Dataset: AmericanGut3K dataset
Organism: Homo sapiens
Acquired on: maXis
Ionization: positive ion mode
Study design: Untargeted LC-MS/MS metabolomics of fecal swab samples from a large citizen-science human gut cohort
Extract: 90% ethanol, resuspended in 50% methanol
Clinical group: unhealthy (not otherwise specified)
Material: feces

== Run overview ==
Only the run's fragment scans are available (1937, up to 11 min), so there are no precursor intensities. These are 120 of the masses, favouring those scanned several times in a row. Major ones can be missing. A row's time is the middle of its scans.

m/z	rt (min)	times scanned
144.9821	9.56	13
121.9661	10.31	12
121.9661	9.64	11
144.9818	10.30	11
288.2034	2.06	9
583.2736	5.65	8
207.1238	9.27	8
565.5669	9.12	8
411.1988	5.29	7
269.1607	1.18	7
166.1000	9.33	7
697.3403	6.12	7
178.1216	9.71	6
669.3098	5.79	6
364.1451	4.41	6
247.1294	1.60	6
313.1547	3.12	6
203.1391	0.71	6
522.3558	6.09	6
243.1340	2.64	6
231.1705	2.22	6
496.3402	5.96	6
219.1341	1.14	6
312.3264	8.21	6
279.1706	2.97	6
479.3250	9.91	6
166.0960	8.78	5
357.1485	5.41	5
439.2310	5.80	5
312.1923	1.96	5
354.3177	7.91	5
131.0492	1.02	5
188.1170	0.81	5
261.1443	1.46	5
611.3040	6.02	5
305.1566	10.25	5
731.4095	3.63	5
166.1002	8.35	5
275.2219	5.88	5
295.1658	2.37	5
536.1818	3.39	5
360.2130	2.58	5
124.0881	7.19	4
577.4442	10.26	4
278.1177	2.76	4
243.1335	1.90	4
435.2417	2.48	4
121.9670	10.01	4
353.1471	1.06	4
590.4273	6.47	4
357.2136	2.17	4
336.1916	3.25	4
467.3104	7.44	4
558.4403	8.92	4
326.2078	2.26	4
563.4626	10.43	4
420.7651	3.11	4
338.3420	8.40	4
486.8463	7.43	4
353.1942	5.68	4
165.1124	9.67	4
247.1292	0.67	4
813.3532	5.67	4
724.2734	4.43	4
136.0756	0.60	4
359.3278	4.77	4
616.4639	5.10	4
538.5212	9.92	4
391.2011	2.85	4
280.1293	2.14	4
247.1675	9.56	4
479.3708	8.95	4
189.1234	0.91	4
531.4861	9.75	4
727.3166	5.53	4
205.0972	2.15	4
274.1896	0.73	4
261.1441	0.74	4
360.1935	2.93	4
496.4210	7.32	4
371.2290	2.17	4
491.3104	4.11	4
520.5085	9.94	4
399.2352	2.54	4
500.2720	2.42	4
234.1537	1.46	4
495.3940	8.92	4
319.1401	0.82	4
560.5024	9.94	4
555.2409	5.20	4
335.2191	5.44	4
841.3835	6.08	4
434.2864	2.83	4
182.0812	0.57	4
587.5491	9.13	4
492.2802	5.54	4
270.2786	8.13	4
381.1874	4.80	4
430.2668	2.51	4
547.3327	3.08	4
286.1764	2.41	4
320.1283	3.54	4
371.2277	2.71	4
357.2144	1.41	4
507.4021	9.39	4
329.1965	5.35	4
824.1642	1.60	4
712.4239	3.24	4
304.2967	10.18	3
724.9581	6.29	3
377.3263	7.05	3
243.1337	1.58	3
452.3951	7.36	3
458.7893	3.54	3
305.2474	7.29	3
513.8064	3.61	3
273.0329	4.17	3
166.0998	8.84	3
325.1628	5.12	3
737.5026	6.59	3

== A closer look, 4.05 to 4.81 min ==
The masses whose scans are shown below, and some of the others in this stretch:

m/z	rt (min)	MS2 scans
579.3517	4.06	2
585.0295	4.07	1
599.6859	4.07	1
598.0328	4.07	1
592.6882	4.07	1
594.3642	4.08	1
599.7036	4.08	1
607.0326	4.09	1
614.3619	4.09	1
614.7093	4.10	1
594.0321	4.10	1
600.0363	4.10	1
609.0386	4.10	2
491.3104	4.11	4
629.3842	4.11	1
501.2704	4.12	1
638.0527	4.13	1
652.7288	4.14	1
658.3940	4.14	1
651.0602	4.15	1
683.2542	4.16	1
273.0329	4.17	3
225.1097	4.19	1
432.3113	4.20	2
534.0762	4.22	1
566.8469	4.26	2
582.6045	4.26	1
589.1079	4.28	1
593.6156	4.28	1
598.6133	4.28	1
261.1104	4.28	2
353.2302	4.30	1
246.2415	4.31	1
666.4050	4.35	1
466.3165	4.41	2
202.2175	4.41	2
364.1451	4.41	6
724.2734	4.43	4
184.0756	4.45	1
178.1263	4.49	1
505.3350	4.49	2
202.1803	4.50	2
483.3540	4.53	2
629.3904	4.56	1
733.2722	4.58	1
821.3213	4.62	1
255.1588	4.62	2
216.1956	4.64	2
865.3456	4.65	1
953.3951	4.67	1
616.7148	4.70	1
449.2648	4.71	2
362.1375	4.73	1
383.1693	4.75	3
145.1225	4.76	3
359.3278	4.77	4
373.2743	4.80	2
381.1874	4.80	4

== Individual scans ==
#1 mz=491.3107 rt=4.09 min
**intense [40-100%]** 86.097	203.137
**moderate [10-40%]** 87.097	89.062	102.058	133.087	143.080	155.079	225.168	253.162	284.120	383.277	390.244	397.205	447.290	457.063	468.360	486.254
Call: Low-mass fragments fit 133.087 C6H13O3+, 86.097 C5H12N+. Possible markers: 133.087 (polyethylene glycol unit), 86.097 (leucine or isoleucine immonium).

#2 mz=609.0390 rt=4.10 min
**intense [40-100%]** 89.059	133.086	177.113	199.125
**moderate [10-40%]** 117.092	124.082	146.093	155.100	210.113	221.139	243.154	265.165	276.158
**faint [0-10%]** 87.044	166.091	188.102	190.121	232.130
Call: Low-mass fragments fit 133.086 C6H13O3+, 117.092 C6H13O2+, 89.059 C4H9O2+, 87.044 C4H7O2+. Possible markers: 133.086 (polyethylene glycol unit), 89.059 (polyethylene glycol unit).

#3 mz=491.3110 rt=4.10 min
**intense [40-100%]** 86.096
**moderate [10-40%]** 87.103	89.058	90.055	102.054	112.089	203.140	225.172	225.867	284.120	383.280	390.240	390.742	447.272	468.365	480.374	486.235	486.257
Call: Low-mass fragments fit 90.055 C3H8NO2+, 86.096 C5H12N+. Possible markers: 86.096 (leucine or isoleucine immonium).

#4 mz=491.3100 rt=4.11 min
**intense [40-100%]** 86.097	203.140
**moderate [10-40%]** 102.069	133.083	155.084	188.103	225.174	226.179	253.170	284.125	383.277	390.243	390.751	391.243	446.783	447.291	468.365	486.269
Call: Low-mass fragments fit 86.097 C5H12N+. Possible markers: 86.097 (leucine or isoleucine immonium).

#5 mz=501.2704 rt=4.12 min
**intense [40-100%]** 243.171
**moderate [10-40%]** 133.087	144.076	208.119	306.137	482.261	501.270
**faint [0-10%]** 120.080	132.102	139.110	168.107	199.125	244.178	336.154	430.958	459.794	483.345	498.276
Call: Low-mass fragments fit 144.076 C5H10N3O2+, 133.087 C6H13O3+. Possible markers: 133.087 (polyethylene glycol unit).

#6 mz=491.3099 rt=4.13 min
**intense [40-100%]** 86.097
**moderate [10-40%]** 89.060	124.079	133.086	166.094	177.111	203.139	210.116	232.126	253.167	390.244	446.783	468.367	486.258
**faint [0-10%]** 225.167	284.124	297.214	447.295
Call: Low-mass fragments fit 89.060 C4H9O2+, 86.097 C5H12N+. Possible markers: 89.060 (polyethylene glycol unit), 86.097 (leucine or isoleucine immonium).

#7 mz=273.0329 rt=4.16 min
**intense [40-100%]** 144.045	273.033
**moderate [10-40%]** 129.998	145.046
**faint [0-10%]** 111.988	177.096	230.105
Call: Best ion formula, uncertain: C13H9N2O3S+. A better scan would help confirm this. Confidence 0.72.
Structure candidates for C13H8N2O3S [M+H]+, most likely first: Indolokine A5, O=C(O)c1csc(C(=O)c2c[nH]c3ccccc23)n1: 25% | 1H-indole-3-carbonyl 1,3-thiazole-4-carboxylate, O=C(OC(=O)c1c[nH]c2ccccc12)c1cscn1: 5% | not listed: 70%
Annotated peaks: 273.033 C13H9N2O3S+ (precursor) | 144.045 C9H6NO+

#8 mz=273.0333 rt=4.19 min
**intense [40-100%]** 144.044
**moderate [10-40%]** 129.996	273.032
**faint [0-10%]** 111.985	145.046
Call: Best ion formula, uncertain: C13H9N2O3S+. A better scan would help confirm this. Confidence 0.72.
Structure candidates for C13H8N2O3S [M+H]+, most likely first: Indolokine A5, O=C(O)c1csc(C(=O)c2c[nH]c3ccccc23)n1: 25% | 1H-indole-3-carbonyl 1,3-thiazole-4-carboxylate, O=C(OC(=O)c1c[nH]c2ccccc12)c1cscn1: 5% | not listed: 70%
Annotated peaks: 273.032 C13H9N2O3S+ (precursor) | 144.044 C9H6NO+ | 129.996 C4H4NO2S+ | 111.985 C4H2NOS+

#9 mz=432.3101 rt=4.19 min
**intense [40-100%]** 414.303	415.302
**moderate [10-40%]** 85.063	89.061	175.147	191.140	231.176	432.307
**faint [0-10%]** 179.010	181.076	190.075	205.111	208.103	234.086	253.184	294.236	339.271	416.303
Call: Composition C26H42NO4+; not identified further. Confidence 0.99.
Annotated peaks: 432.307 C26H42NO4+ (precursor) | 414.303 C26H40NO3+ loss of H2O | 231.176 C16H23O+ | 175.147 C13H19+

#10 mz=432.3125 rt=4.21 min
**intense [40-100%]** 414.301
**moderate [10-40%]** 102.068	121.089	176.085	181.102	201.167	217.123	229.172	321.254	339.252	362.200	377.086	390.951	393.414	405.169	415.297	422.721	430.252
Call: Best ion formula, uncertain: C26H42NO4+.

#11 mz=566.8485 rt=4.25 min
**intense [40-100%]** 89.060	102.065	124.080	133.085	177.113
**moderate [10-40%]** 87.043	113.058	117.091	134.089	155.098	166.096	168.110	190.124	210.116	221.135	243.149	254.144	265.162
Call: Low-mass fragments fit 89.060 C4H9O2+, 87.043 C4H7O2+. Possible markers: 89.060 (polyethylene glycol unit).

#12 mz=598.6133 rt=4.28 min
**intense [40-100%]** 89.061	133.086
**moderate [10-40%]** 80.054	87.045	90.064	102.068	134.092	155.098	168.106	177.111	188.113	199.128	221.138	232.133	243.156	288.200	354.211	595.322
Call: Low-mass fragments fit 89.061 C4H9O2+, 87.045 C4H7O2+. Possible markers: 89.061 (polyethylene glycol unit).

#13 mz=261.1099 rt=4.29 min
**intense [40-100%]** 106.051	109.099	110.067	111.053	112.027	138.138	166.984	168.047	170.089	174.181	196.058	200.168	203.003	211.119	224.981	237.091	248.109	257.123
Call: Best ion formula, uncertain: C13H18NaO4+. Another ion of the same compound would help confirm this.

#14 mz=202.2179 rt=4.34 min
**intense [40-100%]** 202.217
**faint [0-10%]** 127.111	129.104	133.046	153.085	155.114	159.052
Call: Best ion formula, uncertain: C12H28NO+. A better scan would help confirm this.

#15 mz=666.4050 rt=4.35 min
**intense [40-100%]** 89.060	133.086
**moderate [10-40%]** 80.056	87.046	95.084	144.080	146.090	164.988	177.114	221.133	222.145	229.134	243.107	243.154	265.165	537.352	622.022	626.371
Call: Best ion formula, uncertain: C32H60NO13+.

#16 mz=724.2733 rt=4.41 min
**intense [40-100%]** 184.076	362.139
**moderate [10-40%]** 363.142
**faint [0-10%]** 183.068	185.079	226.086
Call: Candidate ion formulas, none certain: C39H43NNaO11+ 0.21.

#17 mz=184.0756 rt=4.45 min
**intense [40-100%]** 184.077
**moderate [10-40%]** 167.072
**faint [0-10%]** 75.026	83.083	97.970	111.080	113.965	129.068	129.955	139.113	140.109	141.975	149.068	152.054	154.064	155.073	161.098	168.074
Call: Ion C12H10NO+, likely [M+H]+ of C12H9NO; structure open.

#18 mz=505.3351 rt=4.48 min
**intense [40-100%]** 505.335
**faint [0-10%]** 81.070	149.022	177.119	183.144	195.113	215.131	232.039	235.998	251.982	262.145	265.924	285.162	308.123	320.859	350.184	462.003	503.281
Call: Best ion formula, uncertain: C26H49O9+. A better scan would help confirm this.

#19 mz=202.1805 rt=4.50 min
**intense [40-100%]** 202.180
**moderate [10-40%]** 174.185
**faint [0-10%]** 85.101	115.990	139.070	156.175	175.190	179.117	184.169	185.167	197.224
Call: Ion C11H24NO2+, likely [M+H]+ of C11H23NO2; structure open. A better scan would help confirm this. Confidence 0.90.
Annotated peaks: 202.180 C11H24NO2+ (precursor) | 184.169 C11H22NO+ loss of H2O | 174.185 C10H24NO+ loss of CO | 156.175 C10H22N+ loss of CH2O2 | 85.101 C6H13+

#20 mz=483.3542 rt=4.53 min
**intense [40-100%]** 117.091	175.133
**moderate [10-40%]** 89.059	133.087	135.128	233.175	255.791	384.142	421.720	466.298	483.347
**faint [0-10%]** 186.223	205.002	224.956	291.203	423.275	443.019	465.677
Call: [M+H]+ of C24H50O9, probably PPG (8), CC(O)COC(C)COC(C)COC(C)COC(C)COC(C)COC(C)COC(C)CO. Confidence 0.83. Class: Organooxygen compounds.
Structure candidates for C24H50O9 [M+H]+, most likely first: PPG (8), CC(O)COC(C)COC(C)COC(C)COC(C)COC(C)COC(C)COC(C)CO: 83% | CC(O)COC(C)COC(C)COC(C)COCC(C)OCC(C)OCC(C)OCC(C)O: 4% | not listed: 13%
Annotated peaks: 233.175 C12H25O4+ | 175.133 C9H19O3+ | 117.091 C6H13O2+ | 89.059 C4H9O2+

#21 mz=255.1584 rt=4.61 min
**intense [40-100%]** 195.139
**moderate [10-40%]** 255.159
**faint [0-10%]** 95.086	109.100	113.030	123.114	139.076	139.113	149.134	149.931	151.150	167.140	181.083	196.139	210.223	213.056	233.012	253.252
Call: Best ion formula, uncertain: C14H23O4+. Confidence 0.59.
Annotated peaks: 255.159 C14H23O4+ (precursor) | 195.139 C12H19O2+ loss of C2H4O2 | 139.076 C8H11O2+ | 95.086 C7H11+

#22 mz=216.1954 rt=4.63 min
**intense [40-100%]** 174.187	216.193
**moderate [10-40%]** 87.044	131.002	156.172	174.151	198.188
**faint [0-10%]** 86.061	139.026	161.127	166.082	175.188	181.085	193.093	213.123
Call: Low-mass fragments fit 87.044 C4H7O2+, 86.061 C4H8NO+.

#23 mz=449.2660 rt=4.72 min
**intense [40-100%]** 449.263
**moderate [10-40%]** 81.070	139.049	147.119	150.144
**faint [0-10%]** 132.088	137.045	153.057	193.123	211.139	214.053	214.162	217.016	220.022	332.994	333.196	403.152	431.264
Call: Low-mass fragments fit 81.070 C6H9+.

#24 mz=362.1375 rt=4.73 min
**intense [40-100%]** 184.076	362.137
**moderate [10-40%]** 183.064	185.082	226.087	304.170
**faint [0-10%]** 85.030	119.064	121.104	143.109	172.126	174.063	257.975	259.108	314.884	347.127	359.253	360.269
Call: Low-mass fragments fit 85.030 C4H5O2+. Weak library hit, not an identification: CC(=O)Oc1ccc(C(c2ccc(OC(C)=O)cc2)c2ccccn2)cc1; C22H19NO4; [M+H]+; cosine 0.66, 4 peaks.

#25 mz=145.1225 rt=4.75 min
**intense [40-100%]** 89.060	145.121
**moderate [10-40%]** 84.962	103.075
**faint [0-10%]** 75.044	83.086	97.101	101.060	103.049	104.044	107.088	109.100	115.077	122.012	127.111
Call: Neutral losses: C3H6 to 103.075, C4H8 to 89.060. Candidate ion formulas, none certain: C8H17O2+ 0.86. Top candidate: [M+H]+ of C8H16O2. If C8H17O2+: fragment formulas: 127.111 C8H15O+, 103.075 C5H11O2+, 101.060 C5H9O2+, 97.101 C7H13+, 83.086 C6H11+, 75.044 C3H7O2+.

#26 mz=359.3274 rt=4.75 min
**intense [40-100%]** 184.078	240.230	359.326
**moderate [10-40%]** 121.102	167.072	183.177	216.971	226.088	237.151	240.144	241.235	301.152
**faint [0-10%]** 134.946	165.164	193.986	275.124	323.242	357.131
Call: Composition C20H43N2O3+; not identified further. A better scan would help confirm this.

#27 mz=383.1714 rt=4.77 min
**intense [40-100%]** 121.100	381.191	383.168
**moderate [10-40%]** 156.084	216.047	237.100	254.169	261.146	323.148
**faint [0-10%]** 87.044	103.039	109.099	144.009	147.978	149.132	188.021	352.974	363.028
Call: Best ion formula, uncertain: C19H27O8+. The call may need more than this one scan.

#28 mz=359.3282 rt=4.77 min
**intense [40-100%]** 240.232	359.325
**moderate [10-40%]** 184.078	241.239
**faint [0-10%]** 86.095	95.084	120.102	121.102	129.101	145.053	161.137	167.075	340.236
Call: Tentatively CCCCCCCCCCCC(=O)NCCC[N+](C)(C)CC(O)CO or a related isomer (C20H43N2O3, [M]+). A better scan would help confirm this. Confidence 0.59.
Annotated peaks: 359.325 C20H43N2O3+ (precursor) | 240.232 C15H30NO+ | 121.102 C9H13+ | 120.102 C5H14NO2+

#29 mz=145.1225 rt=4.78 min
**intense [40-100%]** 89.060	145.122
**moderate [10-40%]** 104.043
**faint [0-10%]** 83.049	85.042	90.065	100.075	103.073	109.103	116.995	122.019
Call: Ion C8H17O2+, likely [M+H]+ of C8H16O2; structure open. A better scan would help confirm this. Confidence 0.91.
Structure candidates for C8H16O2 [M+H]+, most likely first: octanoate, CCCCCCCC(=O)O: 21% | 6-Methylheptanoic acid, CC(C)CCCCC(=O)O: 5% | Methyl heptanoate, CCCCCCC(=O)OC: 4% | not listed: 70%
Annotated peaks: 145.122 C8H17O2+ (precursor) | 83.049 C5H7O+

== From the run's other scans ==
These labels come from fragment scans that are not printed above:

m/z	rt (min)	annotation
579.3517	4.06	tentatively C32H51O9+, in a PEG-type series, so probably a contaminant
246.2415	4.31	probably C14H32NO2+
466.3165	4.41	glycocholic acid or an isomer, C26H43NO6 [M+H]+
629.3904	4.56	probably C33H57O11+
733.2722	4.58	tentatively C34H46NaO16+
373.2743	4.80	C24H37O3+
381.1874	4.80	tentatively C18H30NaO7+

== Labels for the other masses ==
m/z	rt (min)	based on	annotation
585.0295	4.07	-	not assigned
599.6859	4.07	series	likely an ethoxylated polymer, in a series 44.026 Da apart in neutral mass
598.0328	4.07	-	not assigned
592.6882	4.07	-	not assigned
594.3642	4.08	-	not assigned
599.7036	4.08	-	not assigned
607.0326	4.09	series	likely an ethoxylated polymer, in a series 44.026 Da apart in neutral mass
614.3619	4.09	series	likely an ethoxylated polymer, in a series 44.026 Da apart in neutral mass
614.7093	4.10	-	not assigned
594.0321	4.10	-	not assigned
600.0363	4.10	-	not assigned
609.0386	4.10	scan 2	not assigned
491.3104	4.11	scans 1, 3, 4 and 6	not assigned
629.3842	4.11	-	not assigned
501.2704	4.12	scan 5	not assigned
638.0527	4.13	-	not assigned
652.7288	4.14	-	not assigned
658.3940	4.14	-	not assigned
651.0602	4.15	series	likely an ethoxylated polymer, in a series 44.026 Da apart in neutral mass
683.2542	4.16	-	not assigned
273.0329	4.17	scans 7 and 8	tentatively C13H9N2O3S+
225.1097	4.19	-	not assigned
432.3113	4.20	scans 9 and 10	C26H42NO4+
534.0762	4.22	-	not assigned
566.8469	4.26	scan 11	not assigned
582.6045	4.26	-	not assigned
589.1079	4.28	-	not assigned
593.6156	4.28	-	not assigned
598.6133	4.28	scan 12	not assigned
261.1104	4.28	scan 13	tentatively C13H18NaO4+
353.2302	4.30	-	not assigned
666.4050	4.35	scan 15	tentatively C32H60NO13+
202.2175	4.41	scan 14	tentatively C12H28NO+
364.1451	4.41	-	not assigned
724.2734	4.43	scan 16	not assigned
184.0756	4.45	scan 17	probably C12H9NO [M+H]+
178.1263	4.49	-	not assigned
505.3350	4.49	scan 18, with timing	tentatively C26H49O9+, though it may just be [M+Na]+ of the molecule that gives 483.3540 (likely PPG (8)), usually a lab contaminant
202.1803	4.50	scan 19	probably C11H23NO2 [M+H]+
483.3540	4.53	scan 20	likely PPG (8), C24H50O9 [M+H]+, usually a lab contaminant
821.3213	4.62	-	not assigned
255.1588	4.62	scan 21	tentatively C14H23O4+
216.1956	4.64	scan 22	not assigned
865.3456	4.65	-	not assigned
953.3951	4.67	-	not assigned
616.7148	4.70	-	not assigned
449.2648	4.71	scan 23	not assigned
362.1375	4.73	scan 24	not assigned
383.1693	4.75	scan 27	tentatively C19H27O8+
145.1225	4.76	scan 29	probably C8H16O2 [M+H]+
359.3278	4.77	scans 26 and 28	tentatively CCCCCCCCCCCC(=O)NCCC[N+](C)(C)CC(O)CO or an isomer, C20H43N2O3 [M]+, usually a lab contaminant